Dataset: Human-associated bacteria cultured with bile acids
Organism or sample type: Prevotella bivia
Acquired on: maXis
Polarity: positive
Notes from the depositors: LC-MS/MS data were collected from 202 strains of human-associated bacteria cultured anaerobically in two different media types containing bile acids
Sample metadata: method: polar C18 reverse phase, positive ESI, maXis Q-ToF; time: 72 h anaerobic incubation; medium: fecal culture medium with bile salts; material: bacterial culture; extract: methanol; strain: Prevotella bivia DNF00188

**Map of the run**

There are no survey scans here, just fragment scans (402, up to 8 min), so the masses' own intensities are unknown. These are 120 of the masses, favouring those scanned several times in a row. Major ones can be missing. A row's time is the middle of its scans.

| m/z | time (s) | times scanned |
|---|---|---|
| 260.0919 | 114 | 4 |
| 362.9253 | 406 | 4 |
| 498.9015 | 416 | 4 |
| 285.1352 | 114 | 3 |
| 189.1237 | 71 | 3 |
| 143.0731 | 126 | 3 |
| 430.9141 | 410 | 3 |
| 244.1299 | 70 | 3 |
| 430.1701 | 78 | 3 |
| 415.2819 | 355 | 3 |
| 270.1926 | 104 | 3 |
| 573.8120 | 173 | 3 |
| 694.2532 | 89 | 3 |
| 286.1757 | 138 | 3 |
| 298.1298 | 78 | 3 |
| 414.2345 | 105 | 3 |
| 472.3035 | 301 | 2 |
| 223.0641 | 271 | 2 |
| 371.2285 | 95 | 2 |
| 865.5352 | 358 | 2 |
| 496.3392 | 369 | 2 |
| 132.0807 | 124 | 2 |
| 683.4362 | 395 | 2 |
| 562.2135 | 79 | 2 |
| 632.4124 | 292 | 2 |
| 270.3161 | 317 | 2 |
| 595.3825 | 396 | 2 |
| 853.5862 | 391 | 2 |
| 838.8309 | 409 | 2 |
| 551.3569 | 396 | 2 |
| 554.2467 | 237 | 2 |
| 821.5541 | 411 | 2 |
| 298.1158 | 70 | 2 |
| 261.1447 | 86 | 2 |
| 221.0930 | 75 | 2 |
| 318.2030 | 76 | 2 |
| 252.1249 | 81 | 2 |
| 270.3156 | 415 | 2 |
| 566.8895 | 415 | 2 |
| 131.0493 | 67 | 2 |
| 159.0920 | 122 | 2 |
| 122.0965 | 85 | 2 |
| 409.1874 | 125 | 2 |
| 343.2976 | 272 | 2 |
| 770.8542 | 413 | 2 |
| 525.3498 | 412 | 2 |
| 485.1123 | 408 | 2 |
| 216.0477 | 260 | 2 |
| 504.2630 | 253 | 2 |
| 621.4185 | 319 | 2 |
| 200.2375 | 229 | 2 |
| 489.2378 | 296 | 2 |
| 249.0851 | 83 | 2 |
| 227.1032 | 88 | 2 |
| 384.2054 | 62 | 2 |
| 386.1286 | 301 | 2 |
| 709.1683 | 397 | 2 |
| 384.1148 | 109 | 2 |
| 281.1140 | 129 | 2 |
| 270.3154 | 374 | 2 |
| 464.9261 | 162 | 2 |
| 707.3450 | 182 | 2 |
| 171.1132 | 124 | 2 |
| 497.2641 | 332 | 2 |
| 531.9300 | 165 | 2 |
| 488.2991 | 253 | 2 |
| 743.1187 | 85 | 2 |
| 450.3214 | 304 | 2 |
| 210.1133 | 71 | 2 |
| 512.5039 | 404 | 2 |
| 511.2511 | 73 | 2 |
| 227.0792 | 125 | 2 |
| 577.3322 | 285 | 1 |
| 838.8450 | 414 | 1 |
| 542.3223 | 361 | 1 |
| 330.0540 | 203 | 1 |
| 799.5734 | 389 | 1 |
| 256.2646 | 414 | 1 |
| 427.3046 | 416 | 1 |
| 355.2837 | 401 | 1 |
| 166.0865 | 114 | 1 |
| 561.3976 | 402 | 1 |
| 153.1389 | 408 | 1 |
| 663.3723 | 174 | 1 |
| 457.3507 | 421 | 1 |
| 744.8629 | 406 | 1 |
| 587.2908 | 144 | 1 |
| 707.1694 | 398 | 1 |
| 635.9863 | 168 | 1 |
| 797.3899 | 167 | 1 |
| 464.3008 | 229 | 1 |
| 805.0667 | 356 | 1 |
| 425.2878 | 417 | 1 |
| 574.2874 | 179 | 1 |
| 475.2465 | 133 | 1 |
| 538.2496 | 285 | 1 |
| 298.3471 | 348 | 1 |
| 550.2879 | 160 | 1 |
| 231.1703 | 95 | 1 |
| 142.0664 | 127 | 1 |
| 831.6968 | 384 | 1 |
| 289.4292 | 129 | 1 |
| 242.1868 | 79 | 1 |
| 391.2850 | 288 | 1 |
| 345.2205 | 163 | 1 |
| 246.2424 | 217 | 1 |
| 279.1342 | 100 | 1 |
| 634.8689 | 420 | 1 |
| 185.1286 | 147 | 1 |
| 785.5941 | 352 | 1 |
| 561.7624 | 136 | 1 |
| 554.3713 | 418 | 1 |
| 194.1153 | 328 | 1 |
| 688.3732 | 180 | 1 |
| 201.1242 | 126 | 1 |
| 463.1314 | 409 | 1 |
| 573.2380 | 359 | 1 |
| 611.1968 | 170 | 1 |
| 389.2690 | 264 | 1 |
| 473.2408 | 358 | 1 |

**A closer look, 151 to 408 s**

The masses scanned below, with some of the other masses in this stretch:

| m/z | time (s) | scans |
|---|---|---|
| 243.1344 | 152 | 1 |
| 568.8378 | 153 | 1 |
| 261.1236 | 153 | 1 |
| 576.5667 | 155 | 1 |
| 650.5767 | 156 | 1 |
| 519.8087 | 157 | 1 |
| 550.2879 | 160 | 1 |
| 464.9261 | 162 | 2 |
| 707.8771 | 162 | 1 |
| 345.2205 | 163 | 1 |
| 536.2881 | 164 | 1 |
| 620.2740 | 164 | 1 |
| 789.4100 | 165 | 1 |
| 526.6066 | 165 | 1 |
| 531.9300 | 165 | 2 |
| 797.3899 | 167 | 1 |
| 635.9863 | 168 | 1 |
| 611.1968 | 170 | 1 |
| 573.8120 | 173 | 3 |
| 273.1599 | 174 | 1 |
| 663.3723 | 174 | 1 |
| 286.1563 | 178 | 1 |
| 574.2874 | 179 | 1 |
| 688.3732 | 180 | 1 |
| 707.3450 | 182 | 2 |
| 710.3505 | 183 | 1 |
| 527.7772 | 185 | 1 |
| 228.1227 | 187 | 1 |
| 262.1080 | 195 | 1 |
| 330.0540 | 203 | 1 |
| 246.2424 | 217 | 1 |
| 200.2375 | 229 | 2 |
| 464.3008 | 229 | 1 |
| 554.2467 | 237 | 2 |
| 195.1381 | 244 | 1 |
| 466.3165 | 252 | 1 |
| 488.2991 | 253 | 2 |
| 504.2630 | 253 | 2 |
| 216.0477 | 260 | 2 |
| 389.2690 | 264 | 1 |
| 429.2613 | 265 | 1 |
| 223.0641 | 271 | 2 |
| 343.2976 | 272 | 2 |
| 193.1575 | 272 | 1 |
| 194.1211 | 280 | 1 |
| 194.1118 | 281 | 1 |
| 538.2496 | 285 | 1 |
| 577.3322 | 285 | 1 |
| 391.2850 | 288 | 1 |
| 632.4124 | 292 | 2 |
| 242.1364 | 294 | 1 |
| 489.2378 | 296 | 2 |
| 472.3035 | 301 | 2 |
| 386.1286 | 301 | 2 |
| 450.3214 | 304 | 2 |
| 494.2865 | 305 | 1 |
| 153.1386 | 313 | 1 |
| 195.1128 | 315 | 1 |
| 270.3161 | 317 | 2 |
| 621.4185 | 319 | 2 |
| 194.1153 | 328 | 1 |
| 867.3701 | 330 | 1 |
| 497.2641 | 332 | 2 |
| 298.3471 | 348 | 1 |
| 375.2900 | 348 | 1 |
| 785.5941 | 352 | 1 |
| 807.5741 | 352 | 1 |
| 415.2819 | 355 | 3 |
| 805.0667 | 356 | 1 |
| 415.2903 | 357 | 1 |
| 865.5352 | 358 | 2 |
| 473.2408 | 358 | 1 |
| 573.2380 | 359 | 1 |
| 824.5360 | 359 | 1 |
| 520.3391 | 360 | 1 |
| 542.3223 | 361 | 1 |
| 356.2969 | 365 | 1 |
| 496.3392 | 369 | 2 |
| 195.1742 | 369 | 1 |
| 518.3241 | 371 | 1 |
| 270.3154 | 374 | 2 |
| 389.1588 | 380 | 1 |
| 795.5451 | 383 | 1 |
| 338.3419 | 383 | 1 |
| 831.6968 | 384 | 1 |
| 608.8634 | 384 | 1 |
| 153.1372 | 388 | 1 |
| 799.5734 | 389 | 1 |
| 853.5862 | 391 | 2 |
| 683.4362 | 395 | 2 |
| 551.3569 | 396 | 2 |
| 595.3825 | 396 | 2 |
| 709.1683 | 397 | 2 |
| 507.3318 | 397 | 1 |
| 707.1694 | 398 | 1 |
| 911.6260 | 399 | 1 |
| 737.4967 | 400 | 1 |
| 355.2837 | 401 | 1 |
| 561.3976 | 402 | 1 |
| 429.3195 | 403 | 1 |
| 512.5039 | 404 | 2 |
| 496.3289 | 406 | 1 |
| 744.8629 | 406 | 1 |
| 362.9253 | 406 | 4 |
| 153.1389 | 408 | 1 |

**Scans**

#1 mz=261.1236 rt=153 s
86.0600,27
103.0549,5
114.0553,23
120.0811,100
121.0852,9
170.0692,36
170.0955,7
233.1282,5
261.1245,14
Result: C14H16N2O3, [M+H]+: cyclo(Phe-4-Hyp) or an isomer (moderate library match). O=C1NC(Cc2ccccc2)C(=O)N2CC(O)CC12.
Fragment ions: 103.0549: C8H7+; 114.0553: C5H8NO2+; 120.0811: C8H10N+; 170.0692: C7H10N2O3+•; 233.1282: C13H17N2O2+ (CO lost); 261.1245: precursor

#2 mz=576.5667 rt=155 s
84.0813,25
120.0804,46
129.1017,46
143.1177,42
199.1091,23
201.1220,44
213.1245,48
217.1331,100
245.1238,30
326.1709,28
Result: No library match. No formula scored well. By mass alone: 143.1177 C7H15N2O+, 120.0804 C8H10N+, 84.0813 C5H10N+. Often a marker: 120.0804 (phenylalanine immonium), 84.0813 (lysine or pipecolate immonium); isomers are possible.

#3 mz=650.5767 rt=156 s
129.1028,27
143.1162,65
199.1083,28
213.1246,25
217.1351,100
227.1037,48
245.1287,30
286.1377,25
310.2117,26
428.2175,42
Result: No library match. No formula scored well. By mass alone: 129.1028 C6H13N2O+.

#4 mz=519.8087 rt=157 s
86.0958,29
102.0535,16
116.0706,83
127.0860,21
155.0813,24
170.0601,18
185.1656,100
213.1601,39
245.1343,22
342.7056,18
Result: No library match. No formula scored well. By mass alone: 116.0706 C5H10NO2+, 86.0958 C5H12N+. Often a marker: 86.0958 (leucine or isoleucine immonium); isomers are possible.

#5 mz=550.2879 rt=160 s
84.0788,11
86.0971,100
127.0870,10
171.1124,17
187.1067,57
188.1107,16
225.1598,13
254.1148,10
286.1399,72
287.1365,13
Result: Ion formula probably C26H40N5O8+.
Fragment ions: 86.0971: C5H12N+; 127.0870: C6H11N2O+; 171.1124: C8H15N2O2+; 225.1598: C12H21N2O2+; 286.1399: C12H20N3O5+

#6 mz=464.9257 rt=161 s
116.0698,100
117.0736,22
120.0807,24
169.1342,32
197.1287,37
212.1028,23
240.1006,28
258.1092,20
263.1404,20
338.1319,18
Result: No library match. No formula scored well. By mass alone: 169.1342 C9H17N2O+, 120.0807 C8H10N+. Often a marker: 120.0807 (phenylalanine immonium); isomers are possible.

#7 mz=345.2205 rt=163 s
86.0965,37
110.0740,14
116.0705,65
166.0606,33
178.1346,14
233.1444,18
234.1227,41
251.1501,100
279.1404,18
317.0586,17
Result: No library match. No formula scored well. By mass alone: 116.0705 C5H10NO2+, 86.0965 C5H12N+. Often a marker: 86.0965 (leucine or isoleucine immonium); isomers are possible.

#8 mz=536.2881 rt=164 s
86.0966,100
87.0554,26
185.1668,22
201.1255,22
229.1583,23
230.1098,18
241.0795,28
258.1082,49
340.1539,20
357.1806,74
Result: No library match. No formula scored well. By mass alone: 87.0554 C3H7N2O+, 86.0966 C5H12N+. Often a marker: 86.0966 (leucine or isoleucine immonium); isomers are possible.

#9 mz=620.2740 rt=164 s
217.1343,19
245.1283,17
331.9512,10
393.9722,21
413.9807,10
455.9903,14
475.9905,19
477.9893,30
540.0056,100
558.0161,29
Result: Likely formula C29H41N5O8S ([M+H]+, ion C29H42N5O8S+). Some main peaks are unassigned, so the spectrum may be mixed.

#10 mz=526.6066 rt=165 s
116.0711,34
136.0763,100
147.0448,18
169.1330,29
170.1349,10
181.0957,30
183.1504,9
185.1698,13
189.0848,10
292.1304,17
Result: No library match. No formula scored well. By mass alone: 136.0763 C8H10NO+, 116.0711 C5H10NO2+. Often a marker: 136.0763 (tyrosine immonium); isomers are possible.

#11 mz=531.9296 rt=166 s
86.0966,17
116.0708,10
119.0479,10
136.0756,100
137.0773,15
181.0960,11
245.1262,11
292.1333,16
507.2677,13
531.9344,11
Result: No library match. No formula scored well. By mass alone: 136.0756 C8H10NO+, 116.0708 C5H10NO2+, 86.0966 C5H12N+. Often a marker: 136.0756 (tyrosine immonium), 86.0966 (leucine or isoleucine immonium); isomers are possible.

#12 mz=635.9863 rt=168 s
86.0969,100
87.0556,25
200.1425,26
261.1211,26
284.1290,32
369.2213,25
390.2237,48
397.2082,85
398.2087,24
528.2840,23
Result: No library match. No formula scored well. By mass alone: 87.0556 C3H7N2O+, 86.0969 C5H12N+. Often a marker: 86.0969 (leucine or isoleucine immonium); isomers are possible.

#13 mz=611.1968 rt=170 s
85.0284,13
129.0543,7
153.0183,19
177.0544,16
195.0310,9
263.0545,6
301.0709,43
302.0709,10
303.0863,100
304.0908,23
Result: Neutral formula C28H34O15 ([M+H]+); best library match Hesperidin, SMILES OC1C(OCC2OC(Oc3cc(O)c4c(c3)OC(c3ccc(OC)c(O)c3)CC4=O)C(O)C(O)C2O)OC(C)C(O)C1O. Ambiguous: Neohesperidin (COc1ccc(C2CC(=O)c3c(O)cc(OC4OC(CO)C(O)C(O)C4OC4OC(C)C(O)C(O)C4O)cc3O2)cc1O) fits too.
Fragment ions: 85.0284: C4H5O2+; 129.0543: C6H9O3+; 153.0183: C7H5O4+; 177.0544: C10H9O3+; 263.0545: C13H11O6+; 301.0709: C16H13O6+; 303.0863: C16H15O6+

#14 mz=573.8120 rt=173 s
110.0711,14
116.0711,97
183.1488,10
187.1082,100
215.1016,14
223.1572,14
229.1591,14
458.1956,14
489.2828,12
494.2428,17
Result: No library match. No formula scored well. By mass alone: 116.0711 C5H10NO2+, 110.0711 C5H8N3+.

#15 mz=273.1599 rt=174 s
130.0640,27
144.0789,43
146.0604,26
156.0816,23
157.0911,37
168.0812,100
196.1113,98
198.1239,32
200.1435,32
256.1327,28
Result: Ion formula probably C16H21N2O2+. A better scan would help confirm this.

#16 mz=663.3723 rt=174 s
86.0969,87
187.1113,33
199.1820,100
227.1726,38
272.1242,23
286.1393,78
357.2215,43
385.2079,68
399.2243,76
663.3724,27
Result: Likely formula C32H50N6O9 ([M+H]+, ion C32H51N6O9+). A better scan would help confirm this.
Fragment ions: 86.0969: C5H12N+; 187.1113: C13H15O+; 272.1242: C11H18N3O5+; 286.1393: C12H20N3O5+; 385.2079: C17H29N4O6+; 399.2243: C18H31N4O6+; 663.3724: precursor

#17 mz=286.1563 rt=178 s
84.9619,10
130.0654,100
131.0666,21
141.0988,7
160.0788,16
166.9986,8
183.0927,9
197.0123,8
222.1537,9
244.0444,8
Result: Likely formula C16H19N3O2 ([M+H]+, ion C16H20N3O2+). A better scan would help confirm this.
Fragment ions: 130.0654: C9H8N+

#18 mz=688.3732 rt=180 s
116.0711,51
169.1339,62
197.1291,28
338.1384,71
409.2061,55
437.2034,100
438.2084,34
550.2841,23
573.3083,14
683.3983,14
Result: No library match. No formula scored well. By mass alone: 169.1339 C9H17N2O+, 116.0711 C5H10NO2+.

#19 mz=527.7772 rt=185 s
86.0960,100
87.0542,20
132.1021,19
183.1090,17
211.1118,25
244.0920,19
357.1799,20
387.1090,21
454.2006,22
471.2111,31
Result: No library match. No formula scored well. By mass alone: 132.1021 C6H14NO2+, 86.0960 C5H12N+. Often a marker: 86.0960 (leucine or isoleucine immonium); isomers are possible.

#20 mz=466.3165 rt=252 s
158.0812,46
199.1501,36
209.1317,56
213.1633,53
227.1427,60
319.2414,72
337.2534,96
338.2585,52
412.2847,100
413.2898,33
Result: Tentative: glycocholic acid (C26H43NO6, [M+H]+), CC(CCC(=O)NCC(=O)O)C1CCC2C3C(O)CC4CC(O)CCC4(C)C3CC(O)C12C, or a close isomer.
Fragment ions: 158.0812: C7H12NO3+; 209.1317: C16H17+; 213.1633: C16H21+; 227.1427: C16H19O+; 319.2414: C24H31+; 337.2534: C24H33O+; 412.2847: C26H38NO3+ (3 H2O lost)

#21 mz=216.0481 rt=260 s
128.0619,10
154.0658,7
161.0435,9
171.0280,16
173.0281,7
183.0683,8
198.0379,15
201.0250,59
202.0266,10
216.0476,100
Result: Likely formula C12H9NOS ([M+H]+, ion C12H10NOS+).
Fragment ions: 128.0619: C10H8+•; 154.0658: C11H8N+ (CH2OS lost); 183.0683: C12H9NO+•; 198.0379: C12H8NS+ (H2O lost); 201.0250: C11H7NOS+•; 216.0476: precursor

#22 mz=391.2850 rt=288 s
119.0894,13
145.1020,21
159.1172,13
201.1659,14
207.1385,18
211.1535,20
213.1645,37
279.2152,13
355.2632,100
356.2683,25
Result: The ion is C24H39O4+.
Fragment ions: 145.1020: C11H13+; 159.1172: C12H15+; 207.1385: C13H19O2+; 213.1645: C16H21+; 355.2632: C24H35O2+ (2 H2O lost)

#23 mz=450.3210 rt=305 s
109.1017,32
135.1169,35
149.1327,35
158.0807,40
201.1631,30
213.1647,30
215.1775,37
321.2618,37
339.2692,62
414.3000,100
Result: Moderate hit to Glycoursodeoxycholic acid, CC(CCC(=O)NCC(=O)O)C1CCC2C3C(O)CC4CC(O)CCC4(C)C3CCC12C; C26H43NO5 as [M+H]+. The formula is firmer than the structure. Alternative with the same formula: glycodeoxycholic acid (CC(CCC(=O)NCC(=O)O)C1CCC2C3CCC4CC(O)CCC4(C)C3CC(O)C12C).
Fragment ions: 109.1017: C8H13+; 135.1169: C10H15+; 149.1327: C11H17+; 158.0807: C7H12NO3+; 201.1631: C15H21+; 213.1647: C16H21+; 339.2692: C24H35O+; 414.3000: C26H40NO3+ (2 H2O lost)

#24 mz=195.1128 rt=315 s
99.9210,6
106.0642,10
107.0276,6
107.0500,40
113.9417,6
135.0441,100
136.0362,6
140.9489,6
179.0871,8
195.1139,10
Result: Likely formula C10H14N2O2 ([M+H]+, ion C10H15N2O2+).
Fragment ions: 106.0642: C7H8N+ (C3H7NO2 lost); 107.0500: C7H7O+ (C3H8N2O lost); 135.0441: C8H7O2+ (C2H8N2 lost); 195.1139: precursor

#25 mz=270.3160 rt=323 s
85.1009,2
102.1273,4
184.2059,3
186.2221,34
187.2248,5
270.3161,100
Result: The ion is C18H40N+.
Fragment ions: 85.1009: C6H13+; 102.1273: C6H16N+; 184.2059: C12H26N+ (C6H14 lost); 186.2221: C12H28N+ (C6H12 lost); 270.3161: precursor

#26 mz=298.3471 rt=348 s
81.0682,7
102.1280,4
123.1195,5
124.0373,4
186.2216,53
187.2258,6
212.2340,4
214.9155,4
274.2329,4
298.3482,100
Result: The ion is C20H44N+.
Fragment ions: 102.1280: C6H16N+; 186.2216: C12H28N+; 298.3482: precursor

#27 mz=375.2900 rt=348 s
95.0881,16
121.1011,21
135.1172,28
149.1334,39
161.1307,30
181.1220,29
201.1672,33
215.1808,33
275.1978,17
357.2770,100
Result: The ion is C24H39O3+.

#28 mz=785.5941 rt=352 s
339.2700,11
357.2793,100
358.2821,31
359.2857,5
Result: The ion is C48H81O8+. A better scan would help confirm this.
Fragment ions: 357.2793: C24H37O2+

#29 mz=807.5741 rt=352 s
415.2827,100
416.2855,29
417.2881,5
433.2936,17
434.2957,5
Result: The ion is C48H80NaO8+.

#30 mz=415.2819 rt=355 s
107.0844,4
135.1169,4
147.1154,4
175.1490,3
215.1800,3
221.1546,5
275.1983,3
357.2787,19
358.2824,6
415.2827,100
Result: The ion is C24H40NaO4+. May be an in-source fragment.
Fragment ions: 135.1169: C10H15+; 175.1490: C13H19+; 215.1800: C16H23+; 221.1546: C14H21O2+; 275.1983: C16H28NaO2+; 357.2787: C24H37O2+; 415.2827: precursor

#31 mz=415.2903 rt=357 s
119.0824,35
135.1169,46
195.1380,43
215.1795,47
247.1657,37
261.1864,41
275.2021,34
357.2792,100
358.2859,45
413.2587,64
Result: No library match. No formula scored well. By mass alone: 135.1169 C10H15+.

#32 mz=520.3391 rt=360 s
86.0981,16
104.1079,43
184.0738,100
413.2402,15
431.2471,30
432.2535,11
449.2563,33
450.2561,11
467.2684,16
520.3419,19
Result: [M+H]+ of LPC 18:2, C26H50NO7P (rule-based lipid annotation).
Fragment ions: 104.1079: C5H14NO+; 184.0738: C5H15NO4P+; 520.3419: precursor

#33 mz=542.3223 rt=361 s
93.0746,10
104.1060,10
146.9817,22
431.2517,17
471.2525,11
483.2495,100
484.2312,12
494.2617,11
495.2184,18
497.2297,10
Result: Elutes with scan 32, and the two masses fit one molecule, C26H50NO7P, as [M+H]+ there and [M+Na]+ here. The ion is then C26H50NNaO7P+.
Fragment ions: 146.9817: C2H5NaO4P+; 431.2517: C20H41NaO6P+; 483.2495: C23H41NaO7P+ (C3H9N lost)

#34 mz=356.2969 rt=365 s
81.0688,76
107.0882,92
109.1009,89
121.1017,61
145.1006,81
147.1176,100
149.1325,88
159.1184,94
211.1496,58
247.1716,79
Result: Ion formula probably C24H38NO+. A better scan would help confirm this.

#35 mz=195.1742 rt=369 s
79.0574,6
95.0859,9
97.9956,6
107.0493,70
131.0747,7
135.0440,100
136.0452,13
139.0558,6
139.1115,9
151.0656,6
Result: Ion formula probably C13H23O+. Some main peaks are unassigned, so the spectrum may be mixed.

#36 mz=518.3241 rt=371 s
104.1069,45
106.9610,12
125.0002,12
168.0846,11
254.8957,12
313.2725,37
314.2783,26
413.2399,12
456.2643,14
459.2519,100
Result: Ion formula probably C24H50NNaO7P+.

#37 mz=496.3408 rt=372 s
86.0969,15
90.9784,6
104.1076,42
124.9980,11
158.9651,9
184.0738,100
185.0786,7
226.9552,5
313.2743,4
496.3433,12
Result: The ion is C24H51NO7P+. A better scan would help confirm this.
Fragment ions: 86.0969: C5H12N+; 104.1076: C5H14NO+; 184.0738: C5H15NO4P+; 313.2743: C19H37O3+; 496.3433: precursor

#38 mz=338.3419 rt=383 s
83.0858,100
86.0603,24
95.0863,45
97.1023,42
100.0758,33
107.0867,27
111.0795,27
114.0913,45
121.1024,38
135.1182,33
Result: A weak lead: FA 22:1 amide, C22H43NO, [M+H]+.
Fragment ions: 83.0858: C6H11+; 86.0603: C4H8NO+; 95.0863: C7H11+; 100.0758: C5H10NO+; 111.0795: C7H11O+; 114.0913: C6H12NO+

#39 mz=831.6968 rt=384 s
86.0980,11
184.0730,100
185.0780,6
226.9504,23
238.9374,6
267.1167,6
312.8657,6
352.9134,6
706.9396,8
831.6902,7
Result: Ion formula probably C47H96N2O7P+.
Fragment ions: 184.0730: C5H15NO4P+; 831.6902: precursor

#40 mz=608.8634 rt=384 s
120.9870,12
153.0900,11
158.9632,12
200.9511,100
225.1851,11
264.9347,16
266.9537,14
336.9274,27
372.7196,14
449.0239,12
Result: Likely inorganic or metal-containing ion.

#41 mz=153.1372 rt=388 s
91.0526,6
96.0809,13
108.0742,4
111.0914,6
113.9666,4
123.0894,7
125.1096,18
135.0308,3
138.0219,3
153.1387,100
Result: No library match. No formula scored well. By mass alone: 111.0914 C6H11N2+, 96.0809 C6H10N+.

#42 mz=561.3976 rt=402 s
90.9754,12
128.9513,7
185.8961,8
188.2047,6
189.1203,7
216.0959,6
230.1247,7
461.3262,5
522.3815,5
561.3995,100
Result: Ion formula probably C28H58NaO9+. A better scan would help confirm this.

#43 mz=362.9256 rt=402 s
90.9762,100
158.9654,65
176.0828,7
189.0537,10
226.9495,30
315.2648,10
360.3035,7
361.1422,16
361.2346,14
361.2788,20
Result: Likely salt cluster ion.

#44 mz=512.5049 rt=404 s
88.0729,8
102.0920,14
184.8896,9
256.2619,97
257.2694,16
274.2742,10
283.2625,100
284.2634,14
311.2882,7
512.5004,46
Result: The ion is C32H66NO3+. A better scan would help confirm this.

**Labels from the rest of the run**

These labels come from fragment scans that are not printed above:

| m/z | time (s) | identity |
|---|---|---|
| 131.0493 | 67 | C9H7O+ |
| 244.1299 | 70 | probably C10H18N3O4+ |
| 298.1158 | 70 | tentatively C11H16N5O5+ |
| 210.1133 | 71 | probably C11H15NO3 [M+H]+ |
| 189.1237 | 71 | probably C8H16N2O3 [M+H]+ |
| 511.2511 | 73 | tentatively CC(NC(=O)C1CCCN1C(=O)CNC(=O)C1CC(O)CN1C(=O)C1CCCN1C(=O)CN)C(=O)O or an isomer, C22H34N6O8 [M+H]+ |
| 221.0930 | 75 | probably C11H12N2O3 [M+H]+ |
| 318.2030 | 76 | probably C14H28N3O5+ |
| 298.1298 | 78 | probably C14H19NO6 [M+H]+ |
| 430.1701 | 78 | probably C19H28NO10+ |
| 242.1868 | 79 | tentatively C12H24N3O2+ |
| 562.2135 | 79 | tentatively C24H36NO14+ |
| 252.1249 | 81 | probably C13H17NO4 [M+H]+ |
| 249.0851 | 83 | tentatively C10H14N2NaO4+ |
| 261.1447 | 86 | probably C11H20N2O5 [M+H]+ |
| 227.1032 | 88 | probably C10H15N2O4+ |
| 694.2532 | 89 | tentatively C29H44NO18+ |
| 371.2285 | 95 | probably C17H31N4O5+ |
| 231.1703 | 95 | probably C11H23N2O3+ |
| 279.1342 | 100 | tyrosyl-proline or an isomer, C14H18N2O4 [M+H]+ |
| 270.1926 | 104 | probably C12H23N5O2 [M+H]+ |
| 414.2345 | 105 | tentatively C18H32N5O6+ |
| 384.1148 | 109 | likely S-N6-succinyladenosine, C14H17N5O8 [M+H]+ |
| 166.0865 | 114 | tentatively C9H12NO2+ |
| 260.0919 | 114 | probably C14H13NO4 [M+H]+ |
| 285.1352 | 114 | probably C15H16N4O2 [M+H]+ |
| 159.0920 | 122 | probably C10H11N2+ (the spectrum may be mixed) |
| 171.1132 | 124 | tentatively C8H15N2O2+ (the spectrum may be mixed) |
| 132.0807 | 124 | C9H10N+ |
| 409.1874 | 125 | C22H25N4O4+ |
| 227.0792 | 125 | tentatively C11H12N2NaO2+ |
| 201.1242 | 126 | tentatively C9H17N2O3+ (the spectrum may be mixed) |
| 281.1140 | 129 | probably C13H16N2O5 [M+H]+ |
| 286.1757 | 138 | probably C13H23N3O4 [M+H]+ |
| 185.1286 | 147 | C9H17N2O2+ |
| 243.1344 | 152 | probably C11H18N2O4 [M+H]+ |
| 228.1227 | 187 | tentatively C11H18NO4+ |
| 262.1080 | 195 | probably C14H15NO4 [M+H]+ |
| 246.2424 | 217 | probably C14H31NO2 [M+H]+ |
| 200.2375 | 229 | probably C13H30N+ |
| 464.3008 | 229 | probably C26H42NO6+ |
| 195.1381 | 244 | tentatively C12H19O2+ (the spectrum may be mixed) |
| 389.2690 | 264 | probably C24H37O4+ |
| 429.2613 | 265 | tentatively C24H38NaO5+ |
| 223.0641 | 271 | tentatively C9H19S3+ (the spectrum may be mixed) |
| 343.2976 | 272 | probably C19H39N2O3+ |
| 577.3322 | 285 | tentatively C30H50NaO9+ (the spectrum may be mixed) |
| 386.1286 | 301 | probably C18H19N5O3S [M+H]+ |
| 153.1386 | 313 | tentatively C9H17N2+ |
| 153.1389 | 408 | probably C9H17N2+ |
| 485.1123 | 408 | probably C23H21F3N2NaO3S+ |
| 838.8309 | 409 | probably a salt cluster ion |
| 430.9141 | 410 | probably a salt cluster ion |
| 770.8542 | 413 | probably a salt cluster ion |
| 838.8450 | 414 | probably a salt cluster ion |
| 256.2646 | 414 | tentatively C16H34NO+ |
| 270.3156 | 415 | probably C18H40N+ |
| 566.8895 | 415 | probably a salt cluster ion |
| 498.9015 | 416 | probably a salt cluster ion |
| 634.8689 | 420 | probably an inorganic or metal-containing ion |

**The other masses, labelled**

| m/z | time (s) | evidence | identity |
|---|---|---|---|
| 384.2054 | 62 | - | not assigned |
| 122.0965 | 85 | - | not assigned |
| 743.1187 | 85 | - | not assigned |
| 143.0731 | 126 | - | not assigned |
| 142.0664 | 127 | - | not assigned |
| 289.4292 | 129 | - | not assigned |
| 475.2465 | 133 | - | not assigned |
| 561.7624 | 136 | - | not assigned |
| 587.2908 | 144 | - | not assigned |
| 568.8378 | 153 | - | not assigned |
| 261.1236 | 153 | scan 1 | tentatively cyclo(Phe-4-Hyp) or an isomer, C14H16N2O3 [M+H]+ |
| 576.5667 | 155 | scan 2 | not assigned |
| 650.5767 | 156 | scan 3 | not assigned |
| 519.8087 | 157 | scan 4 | not assigned |
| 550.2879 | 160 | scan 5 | tentatively C26H40N5O8+ |
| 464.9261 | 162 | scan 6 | not assigned |
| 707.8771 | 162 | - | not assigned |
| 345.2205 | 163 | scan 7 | not assigned |
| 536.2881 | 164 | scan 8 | not assigned |
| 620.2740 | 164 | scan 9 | probably C29H41N5O8S [M+H]+ (the spectrum may be mixed) |
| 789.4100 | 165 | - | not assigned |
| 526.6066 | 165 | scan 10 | not assigned |
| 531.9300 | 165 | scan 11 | not assigned |
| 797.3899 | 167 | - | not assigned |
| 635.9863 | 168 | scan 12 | not assigned |
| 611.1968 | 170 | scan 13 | putatively Hesperidin or an isomer, C28H34O15 [M+H]+ |
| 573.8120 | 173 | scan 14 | not assigned |
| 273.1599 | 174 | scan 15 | tentatively C16H21N2O2+ |
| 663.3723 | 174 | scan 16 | probably C32H50N6O9 [M+H]+ |
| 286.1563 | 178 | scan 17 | probably C16H19N3O2 [M+H]+ |
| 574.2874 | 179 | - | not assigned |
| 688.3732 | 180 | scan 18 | not assigned |
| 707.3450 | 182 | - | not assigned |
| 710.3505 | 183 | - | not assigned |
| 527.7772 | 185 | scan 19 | not assigned |
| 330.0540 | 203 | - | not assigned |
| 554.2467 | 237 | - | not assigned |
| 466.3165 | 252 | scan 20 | tentatively glycocholic acid or an isomer, C26H43NO6 [M+H]+ |
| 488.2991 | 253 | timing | probably [M+Na]+ of the molecule that gives 466.3165 (tentatively glycocholic acid or an isomer) |
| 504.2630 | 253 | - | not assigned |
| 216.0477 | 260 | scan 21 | probably C12H9NOS [M+H]+ |
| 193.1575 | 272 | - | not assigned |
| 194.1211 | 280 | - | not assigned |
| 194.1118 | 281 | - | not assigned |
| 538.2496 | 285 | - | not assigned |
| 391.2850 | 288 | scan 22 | C24H39O4+ |
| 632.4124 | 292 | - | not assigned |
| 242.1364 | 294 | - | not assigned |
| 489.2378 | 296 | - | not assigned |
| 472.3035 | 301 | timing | probably [M+Na]+ of the molecule that gives 450.3214 (tentatively Glycoursodeoxycholic acid or an isomer) |
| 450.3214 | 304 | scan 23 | tentatively Glycoursodeoxycholic acid or an isomer, C26H43NO5 [M+H]+ |
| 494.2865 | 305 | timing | probably [M+2Na-H]+ of the molecule that gives 450.3214 (tentatively Glycoursodeoxycholic acid or an isomer) |
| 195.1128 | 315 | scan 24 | probably C10H14N2O2 [M+H]+ |
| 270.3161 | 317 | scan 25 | C18H40N+ |
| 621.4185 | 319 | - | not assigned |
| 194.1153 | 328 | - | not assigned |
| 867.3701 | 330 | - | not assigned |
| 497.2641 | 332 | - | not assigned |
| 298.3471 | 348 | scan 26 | C20H44N+ |
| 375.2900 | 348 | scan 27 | probably C24H39O3+ |
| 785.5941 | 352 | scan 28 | probably C48H81O8+ |
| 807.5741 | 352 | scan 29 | C48H80NaO8+ |
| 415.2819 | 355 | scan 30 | C24H40NaO4+ |
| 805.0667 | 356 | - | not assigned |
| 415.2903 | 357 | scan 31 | not assigned |
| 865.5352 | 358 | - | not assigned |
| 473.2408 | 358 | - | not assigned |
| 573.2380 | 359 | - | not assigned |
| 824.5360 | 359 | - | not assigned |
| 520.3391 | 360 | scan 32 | LPC 18:2, C26H50NO7P [M+H]+ |
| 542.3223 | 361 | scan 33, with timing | probably [M+Na]+ of the molecule that gives 520.3391 (LPC 18:2) |
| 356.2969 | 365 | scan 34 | tentatively C24H38NO+ |
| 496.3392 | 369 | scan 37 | probably C24H51NO7P+ |
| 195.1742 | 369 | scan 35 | tentatively C13H23O+ (the spectrum may be mixed) |
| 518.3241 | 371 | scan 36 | tentatively C24H50NNaO7P+ |
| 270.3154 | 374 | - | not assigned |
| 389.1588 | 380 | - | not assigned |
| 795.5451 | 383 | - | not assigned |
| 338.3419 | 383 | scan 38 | tentatively FA 22:1 amide, C22H43NO [M+H]+, usually a lab contaminant |
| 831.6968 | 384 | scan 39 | tentatively C47H96N2O7P+ |
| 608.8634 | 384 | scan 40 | probably an inorganic or metal-containing ion |
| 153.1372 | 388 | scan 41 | not assigned |
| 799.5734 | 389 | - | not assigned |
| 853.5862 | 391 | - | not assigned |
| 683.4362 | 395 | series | probably an ethoxylated polymer, in a series with steps of C2H4O |
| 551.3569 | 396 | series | probably an ethoxylated polymer, in a series with steps of C2H4O |
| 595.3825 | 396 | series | probably an ethoxylated polymer, in a series with steps of C2H4O |
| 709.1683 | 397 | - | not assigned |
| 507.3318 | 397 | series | probably an ethoxylated polymer, in a series with steps of C2H4O |
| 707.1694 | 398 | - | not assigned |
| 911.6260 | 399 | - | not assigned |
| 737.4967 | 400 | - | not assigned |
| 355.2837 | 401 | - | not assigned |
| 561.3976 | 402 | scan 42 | tentatively C28H58NaO9+ |
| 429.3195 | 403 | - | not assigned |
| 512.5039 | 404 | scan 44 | probably C32H66NO3+ |
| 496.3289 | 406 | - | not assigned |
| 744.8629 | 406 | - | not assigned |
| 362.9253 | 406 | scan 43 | probably a salt cluster ion |
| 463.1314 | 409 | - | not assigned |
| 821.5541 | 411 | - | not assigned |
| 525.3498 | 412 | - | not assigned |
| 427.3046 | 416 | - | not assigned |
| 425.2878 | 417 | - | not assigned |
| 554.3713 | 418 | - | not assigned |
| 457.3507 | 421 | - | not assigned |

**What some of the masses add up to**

- At 252 s, 2 masses probably come from one molecule, tentatively glycocholic acid or an isomer (C26H43NO6): 466.3165 [M+H]+ and 488.2991 [M+Na]+.
- At 304 s, 3 masses probably come from one molecule, tentatively Glycoursodeoxycholic acid or an isomer (C26H43NO5): 450.3214 [M+H]+, 472.3035 [M+Na]+ and 494.2865 [M+2Na-H]+.
- At 360 s, 2 masses probably come from one molecule, LPC 18:2 (C26H50NO7P): 520.3391 [M+H]+ and 542.3223 [M+Na]+.